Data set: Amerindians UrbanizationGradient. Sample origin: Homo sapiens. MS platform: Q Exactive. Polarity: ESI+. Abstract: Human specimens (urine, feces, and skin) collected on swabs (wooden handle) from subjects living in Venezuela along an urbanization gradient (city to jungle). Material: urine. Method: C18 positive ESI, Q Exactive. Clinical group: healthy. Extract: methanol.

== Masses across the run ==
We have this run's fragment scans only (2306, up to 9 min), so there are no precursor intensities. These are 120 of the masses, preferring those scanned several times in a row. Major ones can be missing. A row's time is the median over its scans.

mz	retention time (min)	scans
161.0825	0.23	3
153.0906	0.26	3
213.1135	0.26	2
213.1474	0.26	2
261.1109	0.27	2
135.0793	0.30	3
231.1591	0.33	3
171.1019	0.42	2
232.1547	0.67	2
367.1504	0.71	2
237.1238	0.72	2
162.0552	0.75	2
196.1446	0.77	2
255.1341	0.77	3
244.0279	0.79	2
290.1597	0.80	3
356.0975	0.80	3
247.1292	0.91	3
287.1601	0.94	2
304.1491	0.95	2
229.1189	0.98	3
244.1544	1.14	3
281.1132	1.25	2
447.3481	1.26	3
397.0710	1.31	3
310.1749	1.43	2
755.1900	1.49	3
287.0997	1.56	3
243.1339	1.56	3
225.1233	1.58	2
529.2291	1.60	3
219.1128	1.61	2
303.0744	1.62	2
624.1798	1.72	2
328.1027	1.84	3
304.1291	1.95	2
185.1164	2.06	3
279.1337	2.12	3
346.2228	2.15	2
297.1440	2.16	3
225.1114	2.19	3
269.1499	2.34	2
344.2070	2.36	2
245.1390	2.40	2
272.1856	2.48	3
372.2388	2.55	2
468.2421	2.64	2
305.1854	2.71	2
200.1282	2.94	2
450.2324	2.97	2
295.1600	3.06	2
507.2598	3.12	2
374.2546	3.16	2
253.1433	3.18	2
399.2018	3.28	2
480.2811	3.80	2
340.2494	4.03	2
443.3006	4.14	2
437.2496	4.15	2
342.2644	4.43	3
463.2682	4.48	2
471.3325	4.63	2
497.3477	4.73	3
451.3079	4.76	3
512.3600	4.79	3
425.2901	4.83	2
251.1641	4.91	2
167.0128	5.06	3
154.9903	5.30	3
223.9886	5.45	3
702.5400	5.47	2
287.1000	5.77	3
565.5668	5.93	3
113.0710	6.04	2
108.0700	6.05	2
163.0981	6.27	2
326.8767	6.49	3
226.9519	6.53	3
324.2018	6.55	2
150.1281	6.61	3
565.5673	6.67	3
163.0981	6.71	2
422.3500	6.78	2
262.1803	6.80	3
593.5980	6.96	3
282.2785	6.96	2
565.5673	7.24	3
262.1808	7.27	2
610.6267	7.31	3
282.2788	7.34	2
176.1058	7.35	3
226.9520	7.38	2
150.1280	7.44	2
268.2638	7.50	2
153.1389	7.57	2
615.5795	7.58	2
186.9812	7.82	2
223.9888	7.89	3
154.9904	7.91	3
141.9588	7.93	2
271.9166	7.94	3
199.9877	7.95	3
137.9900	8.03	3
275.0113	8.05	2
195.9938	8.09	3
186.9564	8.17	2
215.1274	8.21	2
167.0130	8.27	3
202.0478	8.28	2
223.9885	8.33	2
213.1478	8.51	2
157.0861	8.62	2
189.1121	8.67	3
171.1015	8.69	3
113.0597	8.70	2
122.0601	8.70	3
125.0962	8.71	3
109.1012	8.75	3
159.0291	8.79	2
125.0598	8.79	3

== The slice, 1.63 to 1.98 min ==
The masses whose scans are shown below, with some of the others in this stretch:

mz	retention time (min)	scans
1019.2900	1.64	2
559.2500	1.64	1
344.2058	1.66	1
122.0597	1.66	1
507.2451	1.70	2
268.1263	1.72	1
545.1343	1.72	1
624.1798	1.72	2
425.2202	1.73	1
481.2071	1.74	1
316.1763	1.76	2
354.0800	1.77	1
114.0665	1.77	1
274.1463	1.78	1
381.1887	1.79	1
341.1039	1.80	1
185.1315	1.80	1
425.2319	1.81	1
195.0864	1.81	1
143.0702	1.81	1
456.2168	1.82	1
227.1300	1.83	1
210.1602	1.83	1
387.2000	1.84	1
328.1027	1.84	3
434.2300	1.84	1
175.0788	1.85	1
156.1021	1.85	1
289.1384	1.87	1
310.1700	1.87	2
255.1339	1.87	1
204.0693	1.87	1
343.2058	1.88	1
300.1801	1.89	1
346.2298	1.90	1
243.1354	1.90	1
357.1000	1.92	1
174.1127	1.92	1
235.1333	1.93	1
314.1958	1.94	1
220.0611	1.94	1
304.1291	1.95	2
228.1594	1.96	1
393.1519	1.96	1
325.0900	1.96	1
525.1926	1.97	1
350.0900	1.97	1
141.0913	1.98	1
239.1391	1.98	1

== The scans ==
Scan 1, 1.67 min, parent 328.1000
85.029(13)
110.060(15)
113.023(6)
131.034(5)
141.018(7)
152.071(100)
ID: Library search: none. Formula candidates: C12H19NNaO8+, score 0.34. Fragments with one fitting formula: 113.023 C5H5O3+, 85.029 C4H5O2+.

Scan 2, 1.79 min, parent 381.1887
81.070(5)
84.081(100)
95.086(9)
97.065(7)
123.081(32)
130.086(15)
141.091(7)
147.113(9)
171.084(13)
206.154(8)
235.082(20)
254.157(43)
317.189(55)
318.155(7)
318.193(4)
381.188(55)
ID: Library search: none. Formula candidates: C16H33N2O4S2+, score 0.15. Fragments with one fitting formula: 147.113 C6H15N2O2+, 95.086 C7H11+, 84.081 C5H10N+. Often a marker: 84.081 (lysine or pipecolate immonium); isomers are possible.

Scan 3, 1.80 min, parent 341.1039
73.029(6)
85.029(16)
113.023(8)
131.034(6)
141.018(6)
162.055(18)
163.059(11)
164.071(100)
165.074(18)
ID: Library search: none. Formula: undetermined. Fragments with one fitting formula: 113.023 C5H5O3+, 85.029 C4H5O2+, 73.029 C3H5O2+.

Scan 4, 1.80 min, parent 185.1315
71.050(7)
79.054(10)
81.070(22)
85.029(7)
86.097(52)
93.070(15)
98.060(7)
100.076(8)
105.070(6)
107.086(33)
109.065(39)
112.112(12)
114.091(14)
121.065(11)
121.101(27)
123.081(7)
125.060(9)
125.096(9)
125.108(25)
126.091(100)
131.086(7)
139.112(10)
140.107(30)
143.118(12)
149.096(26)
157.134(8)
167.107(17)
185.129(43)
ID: Ion C9H17N2O2+, likely [M+H]+ of C9H16N2O2; structure open. (p = 0.87).
Assigned peaks:
m/z 185.129 C9H17N2O2+ precursor
m/z 157.134 C8H17N2O+
m/z 143.118 C7H15N2O+
m/z 140.107 C8H14NO+
m/z 126.091 C7H12NO+
m/z 125.108 C7H13N2+
m/z 125.096 C8H13O+
m/z 125.060 C7H9O2+
m/z 123.081 C8H11O+
m/z 121.065 C8H9O+
m/z 114.091 C6H12NO+
m/z 112.112 C7H14N+
m/z 109.065 C7H9O+
m/z 107.086 C8H11+
m/z 105.070 C8H9+
m/z 100.076 C5H10NO+
m/z 98.060 C5H8NO+
m/z 93.070 C7H9+
m/z 86.097 C5H12N+
m/z 85.029 C4H5O2+
m/z 81.070 C6H9+
m/z 79.054 C6H7+
m/z 71.050 C4H7O+

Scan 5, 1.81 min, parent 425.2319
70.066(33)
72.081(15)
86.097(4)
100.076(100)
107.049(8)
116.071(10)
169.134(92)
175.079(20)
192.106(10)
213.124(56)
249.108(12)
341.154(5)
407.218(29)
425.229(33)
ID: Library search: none. Formula: undetermined. Fragments with one fitting formula: 116.071 C5H10NO2+, 72.081 C4H10N+, 70.066 C4H8N+. Often a marker: 70.066 (proline immonium); isomers are possible.

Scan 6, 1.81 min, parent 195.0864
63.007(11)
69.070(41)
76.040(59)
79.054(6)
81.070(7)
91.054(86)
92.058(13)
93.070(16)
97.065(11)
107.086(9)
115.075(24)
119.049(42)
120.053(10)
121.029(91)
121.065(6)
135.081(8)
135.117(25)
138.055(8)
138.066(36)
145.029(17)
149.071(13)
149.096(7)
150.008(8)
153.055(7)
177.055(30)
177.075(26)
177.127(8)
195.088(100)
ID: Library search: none. Formula: undetermined. Precursor loses H2O to 177.075. Fragments with one fitting formula: 76.040 C2H6NO2+.

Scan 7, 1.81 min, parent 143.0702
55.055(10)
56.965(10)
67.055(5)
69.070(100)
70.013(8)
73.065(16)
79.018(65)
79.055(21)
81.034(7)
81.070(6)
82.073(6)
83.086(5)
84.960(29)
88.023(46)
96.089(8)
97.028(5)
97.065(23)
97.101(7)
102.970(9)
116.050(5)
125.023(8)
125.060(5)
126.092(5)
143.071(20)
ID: Ion C7H11O3+, likely [M+H]+ of C7H10O3; structure open. (p = 0.79).
Assigned peaks:
m/z 143.071 C7H11O3+ precursor
m/z 125.060 C7H9O2+
m/z 97.065 C6H9O+
m/z 97.028 C5H5O2+
m/z 81.070 C6H9+
m/z 81.034 C5H5O+
m/z 79.055 C6H7+
m/z 79.018 C5H3O+
m/z 73.065 C4H9O+
m/z 69.070 C5H9+
m/z 67.055 C5H7+
m/z 55.055 C4H7+

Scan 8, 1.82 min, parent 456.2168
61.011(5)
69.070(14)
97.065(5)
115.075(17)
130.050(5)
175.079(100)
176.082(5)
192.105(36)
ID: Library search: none. Formula candidates: C21H34N3O6S+, score 0.41. Fragments with one fitting formula: 69.070 C5H9+.

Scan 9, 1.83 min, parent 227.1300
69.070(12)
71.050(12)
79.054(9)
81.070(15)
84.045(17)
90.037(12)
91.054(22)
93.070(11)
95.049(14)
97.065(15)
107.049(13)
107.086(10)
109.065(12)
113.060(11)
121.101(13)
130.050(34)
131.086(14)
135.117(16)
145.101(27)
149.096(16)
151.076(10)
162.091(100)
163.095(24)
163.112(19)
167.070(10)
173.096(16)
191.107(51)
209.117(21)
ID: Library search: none. Formula: undetermined. Fragments with one fitting formula: 149.096 C10H13O+, 135.117 C10H15+, 121.101 C9H13+, 107.086 C8H11+, 93.070 C7H9+, 91.054 C7H7+, 81.070 C6H9+, 79.054 C6H7+, 71.050 C4H7O+, 69.070 C5H9+. Often a marker: 91.054 (benzyl or tropylium); isomers are possible.

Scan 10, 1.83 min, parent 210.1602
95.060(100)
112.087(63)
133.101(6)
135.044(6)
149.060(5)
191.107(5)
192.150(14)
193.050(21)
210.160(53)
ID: Composition C11H20N3O+; not identified further. (p = 1.00). Class: Fatty Acyls.
Assigned peaks:
m/z 210.160 C11H20N3O+ precursor
m/z 192.150 C11H18N3+
m/z 133.101 C10H13+
m/z 112.087 C5H10N3+
m/z 95.060 C5H7N2+

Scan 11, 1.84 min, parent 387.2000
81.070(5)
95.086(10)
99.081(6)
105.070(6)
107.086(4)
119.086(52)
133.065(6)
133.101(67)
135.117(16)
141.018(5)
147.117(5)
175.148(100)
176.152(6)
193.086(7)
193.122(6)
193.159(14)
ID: Ion C19H31O8+, likely [M+H]+ of C19H30O8; structure open. (p = 0.82).
Assigned peaks:
m/z 193.159 C13H21O+
m/z 193.122 C12H17O2+
m/z 193.086 C11H13O3+
m/z 175.148 C13H19+
m/z 147.117 C11H15+
m/z 141.018 C6H5O4+
m/z 135.117 C10H15+
m/z 133.101 C10H13+
m/z 133.065 C9H9O+
m/z 119.086 C9H11+
m/z 107.086 C8H11+
m/z 105.070 C8H9+
m/z 99.081 C6H11O+
m/z 95.086 C7H11+
m/z 81.070 C6H9+

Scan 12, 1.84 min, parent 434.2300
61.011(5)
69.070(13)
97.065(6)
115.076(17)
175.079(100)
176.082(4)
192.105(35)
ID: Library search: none. Formula: undetermined. Fragments with one fitting formula: 115.076 C6H11O2+, 69.070 C5H9+.

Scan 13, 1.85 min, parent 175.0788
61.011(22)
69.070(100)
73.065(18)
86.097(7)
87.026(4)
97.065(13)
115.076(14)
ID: Composition C8H15O2S+; not identified further. (p = 0.94).
Assigned peaks:
m/z 115.076 C6H11O2+
m/z 97.065 C6H9O+
m/z 87.026 C4H7S+
m/z 73.065 C4H9O+
m/z 69.070 C5H9+
m/z 61.011 C2H5S+

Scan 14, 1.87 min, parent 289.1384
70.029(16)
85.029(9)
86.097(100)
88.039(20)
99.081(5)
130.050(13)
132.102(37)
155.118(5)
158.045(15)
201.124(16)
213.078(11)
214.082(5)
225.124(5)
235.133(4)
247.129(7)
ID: Ion C12H21N2O6+, likely [M+H]+ of C12H20N2O6; structure open. (p = 0.97). Class: Carboxylic acids and derivatives.
Assigned peaks:
m/z 247.129 C10H19N2O5+
m/z 225.124 C11H17N2O3+
m/z 201.124 C9H17N2O3+
m/z 158.045 C6H8NO4+
m/z 155.118 C8H15N2O+
m/z 132.102 C6H14NO2+
m/z 130.050 C5H8NO3+
m/z 99.081 C6H11O+
m/z 88.039 C3H6NO2+
m/z 86.097 C5H12N+
m/z 85.029 C4H5O2+
m/z 70.029 C3H4NO+

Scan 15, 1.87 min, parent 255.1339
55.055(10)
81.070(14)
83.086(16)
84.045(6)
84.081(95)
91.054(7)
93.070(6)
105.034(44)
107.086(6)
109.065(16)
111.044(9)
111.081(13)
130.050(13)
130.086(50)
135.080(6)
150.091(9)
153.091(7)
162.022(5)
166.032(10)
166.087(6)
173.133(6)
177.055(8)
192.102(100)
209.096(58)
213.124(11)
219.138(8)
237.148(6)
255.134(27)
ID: Ion C12H19N2O4+, likely [M+H]+ of C12H18N2O4; structure open. (p = 0.85). Class: Carboxylic acids and derivatives. This scan alone may not settle the call.
Assigned peaks:
m/z 255.134 C12H19N2O4+ precursor
m/z 213.124 C10H17N2O3+
m/z 192.102 C11H14NO2+
m/z 177.055 C10H9O3+
m/z 166.087 C9H12NO2+
m/z 153.091 C9H13O2+
m/z 150.091 C9H12NO+
m/z 135.080 C9H11O+
m/z 130.086 C6H12NO2+
m/z 130.050 C5H8NO3+
m/z 111.081 C7H11O+
m/z 111.044 C6H7O2+
m/z 109.065 C7H9O+
m/z 107.086 C8H11+
m/z 105.034 C7H5O+
m/z 93.070 C7H9+
m/z 91.054 C7H7+
m/z 84.081 C5H10N+
m/z 84.045 C4H6NO+
m/z 83.086 C6H11+
m/z 81.070 C6H9+
m/z 55.055 C4H7+
Possible structures for C12H18N2O4 [M+H]+ (probability):
0.13 CCC=CC=CC(=O)NC(CCC(N)=O)C(=O)O (in silico)
0.87 something else

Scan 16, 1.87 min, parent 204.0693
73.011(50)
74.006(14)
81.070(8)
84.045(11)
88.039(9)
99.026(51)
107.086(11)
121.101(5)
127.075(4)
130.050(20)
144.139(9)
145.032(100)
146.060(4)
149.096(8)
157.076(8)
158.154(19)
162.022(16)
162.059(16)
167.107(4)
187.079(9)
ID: Composition C8H14NO3S+; not identified further. (p = 1.00). Class: Carboxylic acids and derivatives.
Assigned peaks:
m/z 162.059 C6H12NO2S+
m/z 162.022 C5H8NO3S+
m/z 145.032 C6H9O2S+
m/z 130.050 C5H8NO3+
m/z 127.075 C7H11O2+
m/z 107.086 C8H11+
m/z 99.026 C5H7S+
m/z 88.039 C3H6NO2+
m/z 84.045 C4H6NO+
m/z 81.070 C6H9+
m/z 74.006 C2H4NS+
m/z 73.011 C3H5S+

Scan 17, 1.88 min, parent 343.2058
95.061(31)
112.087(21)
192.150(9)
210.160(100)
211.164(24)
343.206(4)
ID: Tentative composition C16H28N3O5+. The selected precursor is its M+1 isotope peak. (p = 0.55)

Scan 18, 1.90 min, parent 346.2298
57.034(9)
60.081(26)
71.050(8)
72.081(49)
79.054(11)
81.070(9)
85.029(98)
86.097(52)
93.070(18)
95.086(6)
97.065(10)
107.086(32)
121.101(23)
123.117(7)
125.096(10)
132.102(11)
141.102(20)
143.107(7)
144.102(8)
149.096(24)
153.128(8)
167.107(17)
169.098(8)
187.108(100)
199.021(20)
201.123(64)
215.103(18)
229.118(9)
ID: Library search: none. Formula: undetermined. Fragments with one fitting formula: 125.096 C8H13O+, 123.117 C9H15+, 121.101 C9H13+, 107.086 C8H11+, 97.065 C6H9O+, 95.086 C7H11+, 93.070 C7H9+, 86.097 C5H12N+, 85.029 C4H5O2+, 81.070 C6H9+, 79.054 C6H7+, 72.081 C4H10N+, 71.050 C4H7O+, 60.081 C3H10N+, 57.034 C3H5O+. Often a marker: 86.097 (leucine or isoleucine immonium), 85.029 (the acylcarnitine marker); isomers are possible.

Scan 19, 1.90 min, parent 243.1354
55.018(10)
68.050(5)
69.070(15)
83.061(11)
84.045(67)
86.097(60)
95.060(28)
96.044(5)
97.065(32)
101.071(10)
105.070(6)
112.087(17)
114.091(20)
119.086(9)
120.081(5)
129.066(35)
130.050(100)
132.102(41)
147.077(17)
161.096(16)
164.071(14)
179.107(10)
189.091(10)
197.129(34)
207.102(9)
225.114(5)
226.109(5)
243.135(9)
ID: Tentative composition C11H19N2O4+. This ion alone may not settle the call. (p = 0.84).
Assigned peaks:
m/z 243.135 C11H19N2O4+ precursor
m/z 197.129 C10H17N2O2+
m/z 164.071 C9H10NO2+
m/z 147.077 C5H11N2O3+
m/z 132.102 C6H14NO2+
m/z 130.050 C5H8NO3+
m/z 129.066 C5H9N2O2+
m/z 120.081 C8H10N+
m/z 119.086 C9H11+
m/z 114.091 C6H12NO+
m/z 105.070 C8H9+
m/z 101.071 C4H9N2O+
m/z 97.065 C6H9O+
m/z 96.044 C5H6NO+
m/z 95.060 C5H7N2+
m/z 86.097 C5H12N+
m/z 84.045 C4H6NO+
m/z 83.061 C4H7N2+
m/z 69.070 C5H9+
m/z 68.050 C4H6N+
m/z 55.018 C3H3O+

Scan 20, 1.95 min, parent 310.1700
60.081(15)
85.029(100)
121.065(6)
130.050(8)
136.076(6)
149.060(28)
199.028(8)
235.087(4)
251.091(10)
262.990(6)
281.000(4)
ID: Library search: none. Formula candidates: C13H28NO5S+, score 0.13. Fragments with one fitting formula: 85.029 C4H5O2+, 60.081 C3H10N+. Often a marker: 85.029 (the acylcarnitine marker); isomers are possible.

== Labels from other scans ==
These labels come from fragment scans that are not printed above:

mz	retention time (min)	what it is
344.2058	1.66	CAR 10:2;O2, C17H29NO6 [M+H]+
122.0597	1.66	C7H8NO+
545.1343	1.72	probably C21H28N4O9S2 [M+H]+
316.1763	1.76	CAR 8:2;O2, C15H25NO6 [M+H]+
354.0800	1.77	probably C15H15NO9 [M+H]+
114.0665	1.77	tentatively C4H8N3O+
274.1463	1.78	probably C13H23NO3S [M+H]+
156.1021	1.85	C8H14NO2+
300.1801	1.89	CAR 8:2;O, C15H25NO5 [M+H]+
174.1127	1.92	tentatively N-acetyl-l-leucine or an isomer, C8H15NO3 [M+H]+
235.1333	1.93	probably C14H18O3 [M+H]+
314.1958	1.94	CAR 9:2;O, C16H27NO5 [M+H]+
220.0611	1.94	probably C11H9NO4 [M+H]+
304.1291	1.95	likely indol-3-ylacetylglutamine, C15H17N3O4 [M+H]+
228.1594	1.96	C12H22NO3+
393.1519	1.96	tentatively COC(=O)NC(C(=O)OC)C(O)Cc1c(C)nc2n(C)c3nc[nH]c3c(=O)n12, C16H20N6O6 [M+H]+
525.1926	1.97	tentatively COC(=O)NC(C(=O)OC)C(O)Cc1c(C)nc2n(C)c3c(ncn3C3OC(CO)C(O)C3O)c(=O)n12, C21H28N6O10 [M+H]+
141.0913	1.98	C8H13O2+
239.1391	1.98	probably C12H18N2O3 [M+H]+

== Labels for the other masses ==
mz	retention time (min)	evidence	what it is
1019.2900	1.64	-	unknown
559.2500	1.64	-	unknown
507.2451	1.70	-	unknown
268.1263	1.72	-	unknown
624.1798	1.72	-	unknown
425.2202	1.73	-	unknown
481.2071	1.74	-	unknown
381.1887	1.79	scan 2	unknown
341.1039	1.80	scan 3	unknown
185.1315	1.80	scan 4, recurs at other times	probably C9H16N2O2 [M+H]+ (perhaps background, or a peak's tail)
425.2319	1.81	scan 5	unknown
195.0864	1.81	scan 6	unknown
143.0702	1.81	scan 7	probably C7H10O3 [M+H]+
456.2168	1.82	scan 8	unknown
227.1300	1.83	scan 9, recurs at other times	unknown (perhaps background, or a peak's tail)
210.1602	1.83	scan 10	C11H20N3O+
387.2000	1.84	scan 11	probably C19H30O8 [M+H]+
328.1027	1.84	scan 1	unknown
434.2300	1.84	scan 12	unknown
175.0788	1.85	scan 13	C8H15O2S+
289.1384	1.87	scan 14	probably C12H20N2O6 [M+H]+
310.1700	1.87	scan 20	unknown
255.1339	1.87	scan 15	probably C12H18N2O4 [M+H]+
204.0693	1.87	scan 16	C8H14NO3S+
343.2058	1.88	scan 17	perhaps an isotope peak of C16H28N3O5+
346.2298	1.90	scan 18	unknown
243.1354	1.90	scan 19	tentatively C11H19N2O4+
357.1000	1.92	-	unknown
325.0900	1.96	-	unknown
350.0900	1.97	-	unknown